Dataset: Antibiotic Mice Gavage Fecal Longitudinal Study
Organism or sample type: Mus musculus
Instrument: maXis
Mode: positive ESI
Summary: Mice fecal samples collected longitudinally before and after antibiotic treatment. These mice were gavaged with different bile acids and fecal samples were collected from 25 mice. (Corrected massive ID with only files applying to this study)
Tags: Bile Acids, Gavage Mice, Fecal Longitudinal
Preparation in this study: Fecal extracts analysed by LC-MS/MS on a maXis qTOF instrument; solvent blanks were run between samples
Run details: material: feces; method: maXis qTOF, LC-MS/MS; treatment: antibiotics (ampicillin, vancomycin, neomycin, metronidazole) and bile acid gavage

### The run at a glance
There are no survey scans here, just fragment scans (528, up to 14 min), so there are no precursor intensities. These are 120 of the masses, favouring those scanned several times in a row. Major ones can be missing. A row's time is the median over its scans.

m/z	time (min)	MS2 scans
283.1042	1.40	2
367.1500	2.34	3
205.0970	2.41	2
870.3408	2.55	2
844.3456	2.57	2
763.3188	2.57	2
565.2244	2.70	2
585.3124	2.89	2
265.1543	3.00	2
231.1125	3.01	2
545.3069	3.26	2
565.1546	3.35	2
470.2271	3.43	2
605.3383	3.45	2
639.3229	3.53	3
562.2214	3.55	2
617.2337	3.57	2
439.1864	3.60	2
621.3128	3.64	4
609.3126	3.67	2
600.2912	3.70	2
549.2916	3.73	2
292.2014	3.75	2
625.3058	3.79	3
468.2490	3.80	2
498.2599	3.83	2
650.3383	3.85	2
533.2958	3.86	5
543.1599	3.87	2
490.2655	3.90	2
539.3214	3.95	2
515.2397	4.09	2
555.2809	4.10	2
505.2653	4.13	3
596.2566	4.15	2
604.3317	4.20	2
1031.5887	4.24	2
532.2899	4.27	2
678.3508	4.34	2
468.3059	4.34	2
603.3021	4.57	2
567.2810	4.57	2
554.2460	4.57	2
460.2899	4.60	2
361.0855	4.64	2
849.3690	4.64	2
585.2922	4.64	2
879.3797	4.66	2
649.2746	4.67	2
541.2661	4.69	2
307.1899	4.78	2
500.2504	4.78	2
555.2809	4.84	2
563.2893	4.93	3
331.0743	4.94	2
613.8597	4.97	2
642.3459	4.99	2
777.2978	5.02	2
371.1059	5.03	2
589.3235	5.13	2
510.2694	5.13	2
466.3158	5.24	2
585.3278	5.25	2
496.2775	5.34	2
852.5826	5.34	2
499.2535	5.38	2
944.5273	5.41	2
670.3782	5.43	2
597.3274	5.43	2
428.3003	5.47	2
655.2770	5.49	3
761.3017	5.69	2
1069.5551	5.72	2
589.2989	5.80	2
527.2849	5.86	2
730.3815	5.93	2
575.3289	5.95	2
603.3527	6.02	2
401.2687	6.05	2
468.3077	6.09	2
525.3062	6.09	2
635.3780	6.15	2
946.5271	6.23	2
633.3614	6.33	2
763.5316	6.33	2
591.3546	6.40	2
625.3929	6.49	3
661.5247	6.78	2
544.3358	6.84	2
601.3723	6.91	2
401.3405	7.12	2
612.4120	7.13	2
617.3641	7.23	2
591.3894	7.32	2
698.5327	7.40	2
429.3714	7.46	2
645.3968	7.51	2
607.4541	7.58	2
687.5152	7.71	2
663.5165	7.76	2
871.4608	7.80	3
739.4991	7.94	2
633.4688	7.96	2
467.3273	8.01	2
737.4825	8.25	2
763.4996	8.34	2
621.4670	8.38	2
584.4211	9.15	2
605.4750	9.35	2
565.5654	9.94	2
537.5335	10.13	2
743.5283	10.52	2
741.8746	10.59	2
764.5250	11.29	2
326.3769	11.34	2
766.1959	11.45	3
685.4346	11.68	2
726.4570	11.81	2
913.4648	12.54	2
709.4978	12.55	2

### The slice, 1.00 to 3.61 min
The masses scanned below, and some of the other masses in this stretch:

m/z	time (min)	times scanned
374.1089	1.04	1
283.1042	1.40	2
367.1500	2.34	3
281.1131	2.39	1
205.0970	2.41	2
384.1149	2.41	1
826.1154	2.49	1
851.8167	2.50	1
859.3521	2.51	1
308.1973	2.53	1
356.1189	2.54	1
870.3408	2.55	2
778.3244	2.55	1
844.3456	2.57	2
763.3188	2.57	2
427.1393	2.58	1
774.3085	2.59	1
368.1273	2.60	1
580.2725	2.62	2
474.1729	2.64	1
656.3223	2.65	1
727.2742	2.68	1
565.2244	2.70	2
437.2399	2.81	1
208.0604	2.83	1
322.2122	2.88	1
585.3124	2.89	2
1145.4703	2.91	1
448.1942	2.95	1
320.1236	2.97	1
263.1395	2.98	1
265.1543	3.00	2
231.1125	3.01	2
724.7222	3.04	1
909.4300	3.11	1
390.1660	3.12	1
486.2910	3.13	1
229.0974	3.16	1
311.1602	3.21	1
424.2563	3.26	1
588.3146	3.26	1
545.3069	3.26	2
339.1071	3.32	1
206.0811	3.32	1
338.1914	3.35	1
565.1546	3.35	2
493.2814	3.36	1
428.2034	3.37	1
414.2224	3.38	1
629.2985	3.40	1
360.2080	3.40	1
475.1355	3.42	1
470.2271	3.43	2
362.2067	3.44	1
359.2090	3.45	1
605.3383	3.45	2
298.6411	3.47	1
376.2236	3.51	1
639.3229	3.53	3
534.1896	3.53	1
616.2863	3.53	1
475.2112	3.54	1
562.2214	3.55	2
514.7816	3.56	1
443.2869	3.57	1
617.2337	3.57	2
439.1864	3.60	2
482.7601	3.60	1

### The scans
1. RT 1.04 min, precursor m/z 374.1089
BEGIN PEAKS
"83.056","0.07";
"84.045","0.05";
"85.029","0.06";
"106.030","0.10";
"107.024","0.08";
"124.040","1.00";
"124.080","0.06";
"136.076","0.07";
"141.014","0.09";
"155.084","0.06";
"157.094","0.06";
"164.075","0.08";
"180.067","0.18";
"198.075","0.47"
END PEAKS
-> Ion C15H20NO10+, likely [M+H]+ of C15H19NO10; structure open. A better scan would help confirm this.
Fragment ions: 84.045 C4H6NO+ | 124.040 C6H6NO2+ | 136.076 C8H10NO+ | 198.075 C9H12NO4+

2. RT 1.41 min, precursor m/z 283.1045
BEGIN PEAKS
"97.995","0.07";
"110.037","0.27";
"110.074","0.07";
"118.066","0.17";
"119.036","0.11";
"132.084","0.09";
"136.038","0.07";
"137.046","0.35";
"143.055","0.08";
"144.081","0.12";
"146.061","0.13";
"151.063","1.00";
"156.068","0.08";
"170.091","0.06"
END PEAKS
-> Ion C11H15N4O5+, likely [M+H]+ of C11H14N4O5; structure open. A better scan would help confirm this.
Fragment ions: 118.066 C8H8N+ | 119.036 C7H5NO+• | 137.046 C5H5N4O+ | 144.081 C10H10N+ | 146.061 C9H8NO+ | 151.063 C8H9NO2+• | 170.091 C7H12N3O2+
Ranked candidates for C11H14N4O5 [M+H]+: 1-Methylinosine, Cn1cnc2c(ncn2C2OC(CO)C(O)C2O)c1=O: 0.20 | none of these: 0.80

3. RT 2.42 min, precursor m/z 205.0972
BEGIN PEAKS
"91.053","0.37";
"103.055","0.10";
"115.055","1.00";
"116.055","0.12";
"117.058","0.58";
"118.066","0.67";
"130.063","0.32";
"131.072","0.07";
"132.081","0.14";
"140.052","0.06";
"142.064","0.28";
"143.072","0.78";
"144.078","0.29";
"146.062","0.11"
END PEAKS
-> Ion C11H13N2O2+, likely [M+H]+ of C11H12N2O2; structure open. Likely class: Indoles and derivatives. A better scan would help confirm this.
Fragment ions: 91.053 C7H7+ | 117.058 C8H7N+• | 118.066 C8H8N+ | 132.081 C9H10N+ | 143.072 C10H9N+•
Ranked candidates for C11H12N2O2 [M+H]+: Tryptophan, NC(Cc1c[nH]c2ccccc12)C(=O)O: 0.13 | none of these: 0.87

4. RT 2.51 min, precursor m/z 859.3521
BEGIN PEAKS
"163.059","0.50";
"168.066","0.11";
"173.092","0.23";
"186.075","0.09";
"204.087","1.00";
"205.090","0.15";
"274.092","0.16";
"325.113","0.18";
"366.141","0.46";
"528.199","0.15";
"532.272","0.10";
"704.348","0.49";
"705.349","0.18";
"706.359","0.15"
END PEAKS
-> By mass alone: 173.092 C7H13N2O3+, 168.066 C8H10NO3+. No formula scored well. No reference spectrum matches.

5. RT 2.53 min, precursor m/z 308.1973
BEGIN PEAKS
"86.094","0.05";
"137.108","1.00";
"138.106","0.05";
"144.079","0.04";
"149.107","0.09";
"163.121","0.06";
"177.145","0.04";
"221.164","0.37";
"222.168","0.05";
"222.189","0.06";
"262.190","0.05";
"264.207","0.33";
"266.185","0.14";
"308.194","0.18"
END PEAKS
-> Ion C16H26N3O3+, likely [M+H]+ of C16H25N3O3; structure open. A better scan would help confirm this.
Fragment ions: 137.108 C8H13N2+ | 149.107 C9H13N2+ | 221.164 C13H21N2O+ | 262.190 C15H24N3O+ | 264.207 C15H26N3O+ | 266.185 C14H24N3O2+ | 308.194 precursor

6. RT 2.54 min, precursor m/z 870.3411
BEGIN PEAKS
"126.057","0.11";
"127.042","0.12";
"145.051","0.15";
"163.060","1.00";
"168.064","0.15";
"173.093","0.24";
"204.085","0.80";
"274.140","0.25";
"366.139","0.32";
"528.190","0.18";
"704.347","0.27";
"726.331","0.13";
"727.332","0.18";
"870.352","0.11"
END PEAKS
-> No formula scored well. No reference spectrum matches.

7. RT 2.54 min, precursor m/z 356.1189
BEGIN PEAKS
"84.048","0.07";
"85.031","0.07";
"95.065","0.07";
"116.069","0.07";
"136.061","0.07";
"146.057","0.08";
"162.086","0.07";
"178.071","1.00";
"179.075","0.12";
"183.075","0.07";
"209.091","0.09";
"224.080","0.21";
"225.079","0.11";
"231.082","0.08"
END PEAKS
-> Ion C13H18N5O7+, likely [M+H]+ of C13H17N5O7; structure open.
Fragment ions: 146.057 C4H8N3O3+
Ranked candidates for C13H17N5O7 [M+H]+: CC(Nc1nc(O)c2ncn(C3OC(CO)C(O)C3O)c2n1)C(=O)O: 0.43 | COC(=O)CONc1ncnc2c1ncn2C1OC(CO)C(O)C1O: 0.06 | none of these: 0.51

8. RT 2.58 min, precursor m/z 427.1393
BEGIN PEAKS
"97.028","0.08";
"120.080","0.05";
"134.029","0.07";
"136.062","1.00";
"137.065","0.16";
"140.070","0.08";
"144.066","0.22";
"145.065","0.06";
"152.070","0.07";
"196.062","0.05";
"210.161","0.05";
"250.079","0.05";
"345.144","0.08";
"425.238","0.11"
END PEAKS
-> Ion C16H23N6O6S+, likely [M+H]+ of C16H22N6O6S; structure open. A better scan would help confirm this.
Fragment ions: 97.028 C5H5O2+ | 120.080 C8H10N+ | 136.062 C5H6N5+ | 140.070 C7H10NO2+ | 144.066 C6H10NO3+ | 145.065 C10H9O+ | 152.070 C8H10NO2+ | 250.079 C6H12N5O6+

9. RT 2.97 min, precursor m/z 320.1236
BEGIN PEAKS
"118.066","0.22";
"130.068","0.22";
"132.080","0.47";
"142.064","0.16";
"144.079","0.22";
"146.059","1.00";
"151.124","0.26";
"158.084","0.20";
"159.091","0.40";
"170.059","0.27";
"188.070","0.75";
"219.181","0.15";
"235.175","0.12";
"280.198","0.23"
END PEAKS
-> [M+H]+ of C15H17N3O5; a weak lead is O=C(CCC(=O)NC(Cc1c[nH]c2ccccc12)C(=O)O)NO or something close to it. Likely class: Carboxylic acids and derivatives.
Fragment ions: 118.066 C8H8N+ | 132.080 C9H10N+ | 146.059 C9H8NO+ | 151.124 C9H15N2+ | 158.084 C10H10N2+• | 159.091 C10H11N2+ | 170.059 C11H8NO+ | 188.070 C11H10NO2+

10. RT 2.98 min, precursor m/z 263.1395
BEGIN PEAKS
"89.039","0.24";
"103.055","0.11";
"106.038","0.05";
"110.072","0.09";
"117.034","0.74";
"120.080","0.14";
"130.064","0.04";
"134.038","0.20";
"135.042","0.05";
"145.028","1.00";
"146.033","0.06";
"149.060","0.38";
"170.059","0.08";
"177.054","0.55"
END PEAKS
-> Ion C14H19N2O3+, likely [M+H]+ of C14H18N2O3; structure open. Likely class: Cinnamic acids and derivatives.
Fragment ions: 89.039 C7H5+ | 103.055 C8H7+ | 117.034 C8H5O+ | 145.028 C9H5O2+ | 149.060 C9H9O2+ | 170.059 C11H8NO+ | 177.054 C10H9O3+
Ranked candidates for C14H18N2O3 [M+H]+: COc1cc(C=CC(=O)N2CCNCC2)ccc1O: 0.33 | none of these: 0.67

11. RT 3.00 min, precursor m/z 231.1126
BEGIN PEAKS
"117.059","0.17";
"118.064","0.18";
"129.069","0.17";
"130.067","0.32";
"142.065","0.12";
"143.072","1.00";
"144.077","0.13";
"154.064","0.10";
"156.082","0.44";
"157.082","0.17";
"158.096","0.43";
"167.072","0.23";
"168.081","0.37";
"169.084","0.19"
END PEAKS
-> Tentatively Tetrahydroharman-3-carboxylic acid, CC1NC(C(=O)O)Cc2c1[nH]c1ccccc21 (C13H14N2O2, [M+H]+). Likely class: Harmala alkaloids.
Fragment ions: 118.064 C8H8N+ | 129.069 C10H9+ | 142.065 C10H8N+ | 143.072 C10H9N+• | 158.096 C11H12N+ | 167.072 C12H9N+• | 168.081 C12H10N+
Ranked candidates for C13H14N2O2 [M+H]+: Tetrahydroharman-3-carboxylic acid, CC1NC(C(=O)O)Cc2c1[nH]c1ccccc21: 0.70 | CC1c2c([nH]c3ccccc23)CNC1C(=O)O: 0.04 | none of these: 0.26

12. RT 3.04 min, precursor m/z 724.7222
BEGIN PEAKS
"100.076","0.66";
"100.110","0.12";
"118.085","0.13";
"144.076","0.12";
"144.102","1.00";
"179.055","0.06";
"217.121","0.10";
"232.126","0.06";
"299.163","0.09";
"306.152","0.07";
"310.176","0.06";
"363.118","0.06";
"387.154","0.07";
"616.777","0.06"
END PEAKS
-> By mass alone: 144.102 C7H14NO2+, 144.076 C5H10N3O2+. No formula scored well. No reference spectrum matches.

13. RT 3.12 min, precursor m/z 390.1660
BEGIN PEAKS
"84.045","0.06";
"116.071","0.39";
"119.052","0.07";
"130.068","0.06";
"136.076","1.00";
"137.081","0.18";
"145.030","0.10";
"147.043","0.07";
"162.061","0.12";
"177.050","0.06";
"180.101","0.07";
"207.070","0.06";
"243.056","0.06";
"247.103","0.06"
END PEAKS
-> Ion C19H24N3O6+, likely [M+H]+ of C19H23N3O6; structure open. Likely class: Carboxylic acids and derivatives.
Fragment ions: 116.071 C5H10NO2+ | 136.076 C8H10NO+ | 177.050 C5H9N2O5+ | 180.101 C10H14NO2+
Ranked candidates for C19H23N3O6 [M+H]+: O=C1CCC(C(=O)NC(Cc2ccc(O)cc2)C(=O)N2CCCC2C(=O)O)N1: 0.15 | none of these: 0.85

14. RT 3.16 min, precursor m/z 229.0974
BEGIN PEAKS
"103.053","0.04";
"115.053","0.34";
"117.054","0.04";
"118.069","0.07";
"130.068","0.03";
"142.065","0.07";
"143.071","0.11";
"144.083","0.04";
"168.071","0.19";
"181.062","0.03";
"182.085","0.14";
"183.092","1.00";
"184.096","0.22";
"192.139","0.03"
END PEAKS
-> Ion C13H13N2O2+, likely [M+H]+ of C13H12N2O2; structure open. A better scan would help confirm this.
Fragment ions: 115.053 C9H7+ | 142.065 C10H8N+ | 183.092 C12H11N2+
Ranked candidates for C13H12N2O2 [M+H]+: CC1=NC(C(=O)O)Cc2c1[nH]c1ccccc21: 0.32 | CC1=NCC(C(=O)O)c2c1[nH]c1ccccc21: 0.04 | none of these: 0.64

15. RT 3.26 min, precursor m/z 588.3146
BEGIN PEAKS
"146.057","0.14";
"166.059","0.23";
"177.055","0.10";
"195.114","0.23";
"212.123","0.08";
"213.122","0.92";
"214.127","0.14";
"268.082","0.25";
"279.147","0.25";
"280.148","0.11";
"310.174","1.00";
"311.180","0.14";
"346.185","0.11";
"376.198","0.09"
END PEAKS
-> No formula scored well. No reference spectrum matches.

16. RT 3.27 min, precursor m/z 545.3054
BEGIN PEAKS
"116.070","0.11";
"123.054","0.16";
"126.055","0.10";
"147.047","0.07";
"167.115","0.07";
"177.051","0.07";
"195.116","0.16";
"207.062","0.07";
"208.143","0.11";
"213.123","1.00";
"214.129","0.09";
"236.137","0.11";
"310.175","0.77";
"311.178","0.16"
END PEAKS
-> Ion C27H41N6O6+, likely [M+H]+ of C27H40N6O6; structure open.
Fragment ions: 116.070 C5H10NO2+ | 123.054 C6H7N2O+ | 126.055 C6H8NO2+ | 195.116 C15H15+ | 207.062 C7H7N6O2+ | 213.123 C10H17N2O3+ | 310.175 C15H24N3O4+

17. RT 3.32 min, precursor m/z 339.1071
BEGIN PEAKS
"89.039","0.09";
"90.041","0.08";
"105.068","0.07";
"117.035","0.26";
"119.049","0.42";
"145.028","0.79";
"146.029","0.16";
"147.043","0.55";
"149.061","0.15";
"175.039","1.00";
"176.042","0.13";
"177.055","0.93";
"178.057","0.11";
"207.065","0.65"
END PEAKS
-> Ion C16H19O8+, likely [M+H]+ of C16H18O8; structure open.
Fragment ions: 89.039 C7H5+ | 119.049 C8H7O+ | 145.028 C9H5O2+ | 147.043 C9H7O2+ | 149.061 C9H9O2+ | 175.039 C10H7O3+ | 177.055 C10H9O3+ | 207.065 C11H11O4+
Ranked candidates for C16H18O8 [M+H]+: COc1cc(C=CC(=O)OCC2OC(=O)CC2O)cc(OC)c1O (in silico): 0.18 | none of these: 0.82

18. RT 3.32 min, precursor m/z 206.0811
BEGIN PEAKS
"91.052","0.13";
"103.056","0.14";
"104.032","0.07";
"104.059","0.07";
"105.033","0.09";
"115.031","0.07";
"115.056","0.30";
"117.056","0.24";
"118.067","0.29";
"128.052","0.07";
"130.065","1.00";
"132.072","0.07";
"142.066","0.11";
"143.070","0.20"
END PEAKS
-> [M+H]+ of C11H11NO3, probably Indolelactic acid, O=C(O)C(O)Cc1c[nH]c2ccccc12. Likely class: Indoles and derivatives. A better scan would help confirm this.
Fragment ions: 105.033 C7H5O+ | 117.056 C8H7N+• | 130.065 C9H8N+ indolylmethyl (quinolinium) | 142.066 C10H8N+
Ranked candidates for C11H11NO3 [M+H]+: Indolelactic acid, O=C(O)C(O)Cc1c[nH]c2ccccc12: 0.84 | none of these: 0.16

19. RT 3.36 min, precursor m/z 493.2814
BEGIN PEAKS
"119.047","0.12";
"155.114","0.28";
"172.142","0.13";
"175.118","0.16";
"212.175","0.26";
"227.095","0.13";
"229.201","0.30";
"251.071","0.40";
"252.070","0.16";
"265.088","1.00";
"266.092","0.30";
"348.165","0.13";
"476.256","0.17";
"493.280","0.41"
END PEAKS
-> Ion C28H37N4O4+, likely [M+H]+ of C28H36N4O4; structure open. A better scan would help confirm this.
Fragment ions: 119.047 C6H5N3+• | 175.118 C6H15N4O2+ | 212.175 C11H22N3O+ | 227.095 C14H13NO2+• | 229.201 C11H25N4O+ | 251.071 C16H11O3+ | 265.088 C20H11N+• | 476.256 C28H34N3O4+ | 493.280 precursor
Ranked candidates for C28H36N4O4 [M+H]+: O=C1C2c3cc(ccc3OC2c2ccc(O)cc2)C2CC(O)=NCCCN1CCCCNCCCN2: 0.30 | O=C1CC2NCCCCNCCCN(CCCN1)C(=O)C1c3cc2ccc3OC1c1ccc(O)cc1: 0.07 | O=C1CC2NCCCNCCCCN(CCCN1)C(=O)C=Cc1ccc(O)c(c1)Oc1ccc2cc1: 0.06 | O=C1CC2NCCCNCCCCN(CCCN1)C(=O)C1c3c(cccc32)OC1c1ccc(O)cc1: 0.05 | none of these: 0.52

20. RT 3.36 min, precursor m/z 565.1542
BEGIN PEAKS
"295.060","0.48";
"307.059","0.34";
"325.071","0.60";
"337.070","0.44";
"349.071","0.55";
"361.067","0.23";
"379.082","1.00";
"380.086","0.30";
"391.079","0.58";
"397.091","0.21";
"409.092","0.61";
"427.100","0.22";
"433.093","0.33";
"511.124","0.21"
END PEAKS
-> Ion formula C26H29O14+; adduct and structure open. Likely class: Flavonoids.
Fragment ions: 295.060 C17H11O5+ | 307.059 C18H11O5+ | 325.071 C18H13O6+ | 337.070 C19H13O6+ | 397.091 C21H17O8+ | 427.100 C22H19O9+ | 433.093 C24H17O8+ | 511.124 C26H23O11+

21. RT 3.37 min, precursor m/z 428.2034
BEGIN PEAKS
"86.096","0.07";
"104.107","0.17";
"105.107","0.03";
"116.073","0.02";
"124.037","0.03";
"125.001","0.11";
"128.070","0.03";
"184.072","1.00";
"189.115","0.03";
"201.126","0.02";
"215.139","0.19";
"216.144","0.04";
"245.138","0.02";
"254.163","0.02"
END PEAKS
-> Likely the lipid LPC 9:1;O2 (C17H34NO9P, [M+H]+).
Fragment ions: 86.096 C5H12N+ | 104.107 C5H14NO+ | 184.072 C5H15NO4P+

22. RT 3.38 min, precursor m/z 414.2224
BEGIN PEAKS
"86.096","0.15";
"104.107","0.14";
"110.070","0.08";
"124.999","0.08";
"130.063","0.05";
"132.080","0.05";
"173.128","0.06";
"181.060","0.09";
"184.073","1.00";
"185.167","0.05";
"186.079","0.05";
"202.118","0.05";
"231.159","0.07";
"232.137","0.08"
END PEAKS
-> Tentatively the lipid LPC 9:0;O (C17H36NO8P, [M+H]+). A better scan would help confirm this.
Fragment ions: 86.096 C5H12N+ | 104.107 C5H14NO+ | 124.999 C2H6O4P+ | 132.080 C9H10N+ | 184.073 C5H15NO4P+ | 231.159 C12H23O4+

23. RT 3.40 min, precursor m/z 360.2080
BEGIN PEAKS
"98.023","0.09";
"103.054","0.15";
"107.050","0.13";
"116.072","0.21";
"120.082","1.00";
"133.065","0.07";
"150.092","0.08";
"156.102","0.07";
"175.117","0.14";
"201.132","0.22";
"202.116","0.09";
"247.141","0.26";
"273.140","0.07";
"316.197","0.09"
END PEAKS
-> By mass alone: 156.102 C8H14NO2+, 120.082 C8H10N+, 103.054 C8H7+, 98.023 C4H4NO2+. No formula scored well. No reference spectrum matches.

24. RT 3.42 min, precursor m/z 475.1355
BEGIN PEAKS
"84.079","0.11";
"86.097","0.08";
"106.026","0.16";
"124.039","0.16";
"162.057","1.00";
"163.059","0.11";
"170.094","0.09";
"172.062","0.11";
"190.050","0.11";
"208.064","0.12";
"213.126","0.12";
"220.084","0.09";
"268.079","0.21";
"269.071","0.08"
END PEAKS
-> By mass alone: 86.097 C5H12N+. No formula scored well. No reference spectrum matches.

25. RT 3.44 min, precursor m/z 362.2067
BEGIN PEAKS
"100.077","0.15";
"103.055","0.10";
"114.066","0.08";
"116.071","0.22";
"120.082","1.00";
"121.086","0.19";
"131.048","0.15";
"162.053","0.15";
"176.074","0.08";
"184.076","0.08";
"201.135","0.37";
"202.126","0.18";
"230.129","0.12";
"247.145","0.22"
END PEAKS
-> Best ion formula, uncertain: C19H28N3O4+.

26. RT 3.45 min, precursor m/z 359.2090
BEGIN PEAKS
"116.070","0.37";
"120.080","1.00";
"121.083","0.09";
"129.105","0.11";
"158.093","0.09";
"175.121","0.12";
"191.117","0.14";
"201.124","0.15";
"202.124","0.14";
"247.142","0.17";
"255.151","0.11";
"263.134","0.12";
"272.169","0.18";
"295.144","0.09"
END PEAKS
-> By mass alone: 120.080 C8H10N+, 116.070 C5H10NO2+. No formula scored well. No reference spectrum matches.

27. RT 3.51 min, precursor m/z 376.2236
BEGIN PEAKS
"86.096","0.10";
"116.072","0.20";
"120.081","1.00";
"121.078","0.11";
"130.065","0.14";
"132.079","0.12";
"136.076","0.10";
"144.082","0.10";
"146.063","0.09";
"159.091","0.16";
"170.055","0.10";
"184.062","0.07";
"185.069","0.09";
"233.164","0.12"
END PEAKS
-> Ion C20H30N3O4+, likely [M+H]+ of C20H29N3O4; structure open. A better scan would help confirm this.
Fragment ions: 86.096 C5H12N+ | 120.081 C8H10N+ | 130.065 C9H8N+ | 136.076 C8H10NO+ | 159.091 C10H11N2+ | 170.055 C6H8N3O3+ | 233.164 C14H21N2O+
Ranked candidates for C20H29N3O4 [M+H]+: Leu-Phe-Pro, CC(C)CC(N)C(=O)NC(Cc1ccccc1)C(=O)N1CCCC1C(=O)O: 0.13 | Ile-Phe-Pro, CCC(C)C(N)C(=O)NC(Cc1ccccc1)C(=O)N1CCCC1C(=O)O: 0.07 | Phe-Ile-Pro, CCC(C)C(NC(=O)C(N)Cc1ccccc1)C(=O)N1CCCC1C(=O)O: 0.06 | Phe-Leu-Pro, CC(C)CC(NC(=O)C(N)Cc1ccccc1)C(=O)N1CCCC1C(=O)O: 0.04 | none of these: 0.70

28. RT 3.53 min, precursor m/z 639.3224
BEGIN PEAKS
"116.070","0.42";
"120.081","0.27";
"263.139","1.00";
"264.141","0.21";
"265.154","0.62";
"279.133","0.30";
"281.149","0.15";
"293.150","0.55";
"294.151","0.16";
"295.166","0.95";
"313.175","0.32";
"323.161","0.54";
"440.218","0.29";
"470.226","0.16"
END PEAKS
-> Best ion formula, uncertain: C30H47N4O11+.
Fragment ions: 116.070 C5H10NO2+ | 120.081 C8H10N+ | 263.139 C14H19N2O3+ | 265.154 C14H21N2O3+ | 279.133 C14H19N2O4+ | 281.149 C14H21N2O4+ | 293.150 C15H21N2O4+ | 295.166 C15H23N2O4+ | 313.175 C15H25N2O5+ | 323.161 C16H23N2O5+ | 440.218 C26H32O6+• | 470.226 C22H34N2O9+•
Ranked candidates for C30H46N4O11 [M+H]+: CC(C)CC(NC(=O)C(NCC(=O)C(O)C(O)C(O)CO)C(C)O)C(=O)NC(Cc1ccccc1)C(=O)N1CCCC1C(=O)O (in silico): 0.14 | none of these: 0.86

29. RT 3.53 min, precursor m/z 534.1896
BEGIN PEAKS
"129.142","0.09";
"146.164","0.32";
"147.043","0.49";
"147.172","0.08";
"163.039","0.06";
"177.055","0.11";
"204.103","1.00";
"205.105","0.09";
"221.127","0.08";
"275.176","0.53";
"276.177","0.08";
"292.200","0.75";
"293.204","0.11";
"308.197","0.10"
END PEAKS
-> Ion C25H32N3O8S+, likely [M+H]+ of C25H31N3O8S; structure open. Likely class: Organic sulfuric acids and derivatives.
Fragment ions: 147.043 C9H7O2+ | 163.039 C9H7O3+ | 177.055 C10H9O3+ | 221.127 C12H17N2O2+ | 275.176 C16H23N2O2+ | 292.200 C16H26N3O2+ | 308.197 C16H26N3O3+
Ranked candidates for C25H31N3O8S [M+H]+: O=C(C=Cc1ccc(O)cc1)NCCCCNCCCNC(=O)C=Cc1ccc(O)c(OS(=O)(=O)O)c1 (in silico): 0.12 | O=C(C=Cc1ccc(O)cc1)NCCCCNCCCNC(=O)C=Cc1ccc(OS(=O)(=O)O)c(O)c1 (in silico): 0.05 | none of these: 0.83

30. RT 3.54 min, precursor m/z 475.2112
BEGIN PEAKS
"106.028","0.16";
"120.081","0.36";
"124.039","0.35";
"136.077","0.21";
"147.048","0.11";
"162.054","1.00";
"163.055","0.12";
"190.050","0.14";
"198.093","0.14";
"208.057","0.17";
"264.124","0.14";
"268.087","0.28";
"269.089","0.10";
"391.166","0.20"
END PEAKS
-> By mass alone: 124.039 C6H6NO2+, 120.081 C8H10N+. No formula scored well. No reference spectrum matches.

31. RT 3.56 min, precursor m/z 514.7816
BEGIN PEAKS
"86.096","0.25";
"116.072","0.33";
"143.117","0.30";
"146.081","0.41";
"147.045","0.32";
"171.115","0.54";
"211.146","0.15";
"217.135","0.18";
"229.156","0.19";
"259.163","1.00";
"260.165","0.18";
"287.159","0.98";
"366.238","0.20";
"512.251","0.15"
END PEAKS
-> By mass alone: 146.081 C6H12NO3+, 86.096 C5H12N+. No formula scored well. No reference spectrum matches.

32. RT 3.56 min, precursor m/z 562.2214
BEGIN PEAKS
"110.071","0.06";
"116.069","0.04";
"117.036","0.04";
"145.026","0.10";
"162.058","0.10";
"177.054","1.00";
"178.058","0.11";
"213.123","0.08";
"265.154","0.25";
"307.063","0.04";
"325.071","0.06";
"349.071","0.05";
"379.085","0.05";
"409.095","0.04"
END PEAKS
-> Ion C27H36N3O8S+, likely [M+H]+ of C27H35N3O8S; structure open. Likely class: Cinnamic acids and derivatives.
Fragment ions: 110.071 C5H8N3+ | 162.058 C6H12NO2S+ | 177.054 C10H9O3+ | 213.123 C10H17N2O3+ | 265.154 C14H21N2O3+ | 349.071 C12H17N2O8S+ | 379.085 C18H19O7S+ | 409.095 C19H21O8S+
Ranked candidates for C27H35N3O8S [M+H]+: COc1cc(C=CC(=O)NCCCCNC(=O)CC(SCC(N)C(=O)O)c2ccc(O)c(OC)c2)ccc1O (in silico): 0.17 | none of these: 0.83

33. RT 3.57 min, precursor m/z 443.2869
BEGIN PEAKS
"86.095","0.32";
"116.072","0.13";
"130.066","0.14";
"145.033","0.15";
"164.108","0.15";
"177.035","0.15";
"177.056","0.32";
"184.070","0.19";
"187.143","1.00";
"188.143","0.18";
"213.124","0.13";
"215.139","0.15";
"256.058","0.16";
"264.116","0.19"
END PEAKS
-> Best ion formula, uncertain: C21H39N4O6+. A better scan would help confirm this.
Fragment ions: 86.095 C5H12N+ | 130.066 C9H8N+ | 177.056 C13H7N+• | 187.143 C9H19N2O2+ | 188.143 C13H18N+ | 213.124 C10H17N2O3+ | 215.139 C10H19N2O3+

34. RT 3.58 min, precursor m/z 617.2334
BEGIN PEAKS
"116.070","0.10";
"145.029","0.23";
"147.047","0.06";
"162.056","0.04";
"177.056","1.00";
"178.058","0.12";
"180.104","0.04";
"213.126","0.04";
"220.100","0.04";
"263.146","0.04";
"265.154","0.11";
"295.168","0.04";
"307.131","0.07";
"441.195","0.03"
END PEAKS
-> Ion C30H37N2O12+, likely [M+H]+ of C30H36N2O12; structure open.
Fragment ions: 116.070 C5H10NO2+ | 145.029 C9H5O2+ | 177.056 C13H7N+• | 265.154 C14H21N2O3+ | 307.131 C20H19O3+
Ranked candidates for C30H36N2O12 [M+H]+: COc1cc(C=CC(=O)NCCCCNC(=O)C=Cc2ccc(OC3OC(C(=O)O)C(O)C(O)C3O)c(OC)c2)ccc1O (in silico): 0.20 | none of these: 0.80

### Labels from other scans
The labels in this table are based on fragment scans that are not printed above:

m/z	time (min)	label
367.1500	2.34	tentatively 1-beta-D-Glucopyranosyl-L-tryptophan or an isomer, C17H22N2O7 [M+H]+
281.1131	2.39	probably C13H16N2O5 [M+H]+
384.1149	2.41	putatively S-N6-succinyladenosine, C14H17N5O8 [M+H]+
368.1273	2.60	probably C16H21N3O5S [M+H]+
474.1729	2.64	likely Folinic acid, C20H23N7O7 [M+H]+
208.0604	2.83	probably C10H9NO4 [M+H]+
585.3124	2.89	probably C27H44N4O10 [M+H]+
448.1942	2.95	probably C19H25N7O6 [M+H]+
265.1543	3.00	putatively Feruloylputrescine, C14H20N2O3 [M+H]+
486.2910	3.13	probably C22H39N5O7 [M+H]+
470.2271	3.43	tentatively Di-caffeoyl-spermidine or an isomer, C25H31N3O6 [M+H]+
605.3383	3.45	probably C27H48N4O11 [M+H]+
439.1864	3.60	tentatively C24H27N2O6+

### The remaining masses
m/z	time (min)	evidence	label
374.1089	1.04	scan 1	probably C15H19NO10 [M+H]+
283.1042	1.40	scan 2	probably C11H14N4O5 [M+H]+
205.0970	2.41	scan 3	probably C11H12N2O2 [M+H]+
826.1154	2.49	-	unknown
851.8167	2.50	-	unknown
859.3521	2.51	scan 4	unknown
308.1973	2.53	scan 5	probably C16H25N3O3 [M+H]+
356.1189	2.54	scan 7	probably C13H17N5O7 [M+H]+
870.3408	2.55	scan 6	unknown
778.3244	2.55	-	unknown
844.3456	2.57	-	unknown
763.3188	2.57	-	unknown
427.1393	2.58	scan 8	probably C16H22N6O6S [M+H]+
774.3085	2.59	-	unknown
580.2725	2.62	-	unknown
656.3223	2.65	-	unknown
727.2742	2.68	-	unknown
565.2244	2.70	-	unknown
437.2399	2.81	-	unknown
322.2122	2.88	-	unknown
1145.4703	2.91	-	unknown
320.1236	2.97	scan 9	tentatively O=C(CCC(=O)NC(Cc1c[nH]c2ccccc12)C(=O)O)NO or an isomer, C15H17N3O5 [M+H]+
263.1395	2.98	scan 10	probably C14H18N2O3 [M+H]+
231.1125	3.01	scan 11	tentatively Tetrahydroharman-3-carboxylic acid, C13H14N2O2 [M+H]+
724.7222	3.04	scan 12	unknown
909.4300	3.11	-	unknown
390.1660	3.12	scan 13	probably C19H23N3O6 [M+H]+
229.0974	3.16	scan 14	probably C13H12N2O2 [M+H]+
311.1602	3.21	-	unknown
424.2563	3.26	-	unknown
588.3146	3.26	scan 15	unknown
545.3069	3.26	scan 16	probably C27H40N6O6 [M+H]+
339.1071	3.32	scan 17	probably C16H18O8 [M+H]+
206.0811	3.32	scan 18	likely Indolelactic acid, C11H11NO3 [M+H]+
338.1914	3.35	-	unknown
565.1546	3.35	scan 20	C26H29O14+
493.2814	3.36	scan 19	probably C28H36N4O4 [M+H]+
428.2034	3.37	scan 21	likely LPC 9:1;O2, C17H34NO9P [M+H]+
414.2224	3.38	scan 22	tentatively LPC 9:0;O, C17H36NO8P [M+H]+
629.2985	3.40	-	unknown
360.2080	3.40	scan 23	unknown
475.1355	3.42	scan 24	unknown
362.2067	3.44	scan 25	tentatively C19H28N3O4+
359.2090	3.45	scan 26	unknown
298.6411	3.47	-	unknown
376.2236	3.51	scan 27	probably C20H29N3O4 [M+H]+
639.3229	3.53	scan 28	tentatively C30H47N4O11+
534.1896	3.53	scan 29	probably C25H31N3O8S [M+H]+
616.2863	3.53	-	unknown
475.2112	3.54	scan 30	unknown
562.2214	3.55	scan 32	probably C27H35N3O8S [M+H]+
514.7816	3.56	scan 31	unknown
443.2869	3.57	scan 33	tentatively C21H39N4O6+
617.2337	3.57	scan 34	probably C30H36N2O12 [M+H]+
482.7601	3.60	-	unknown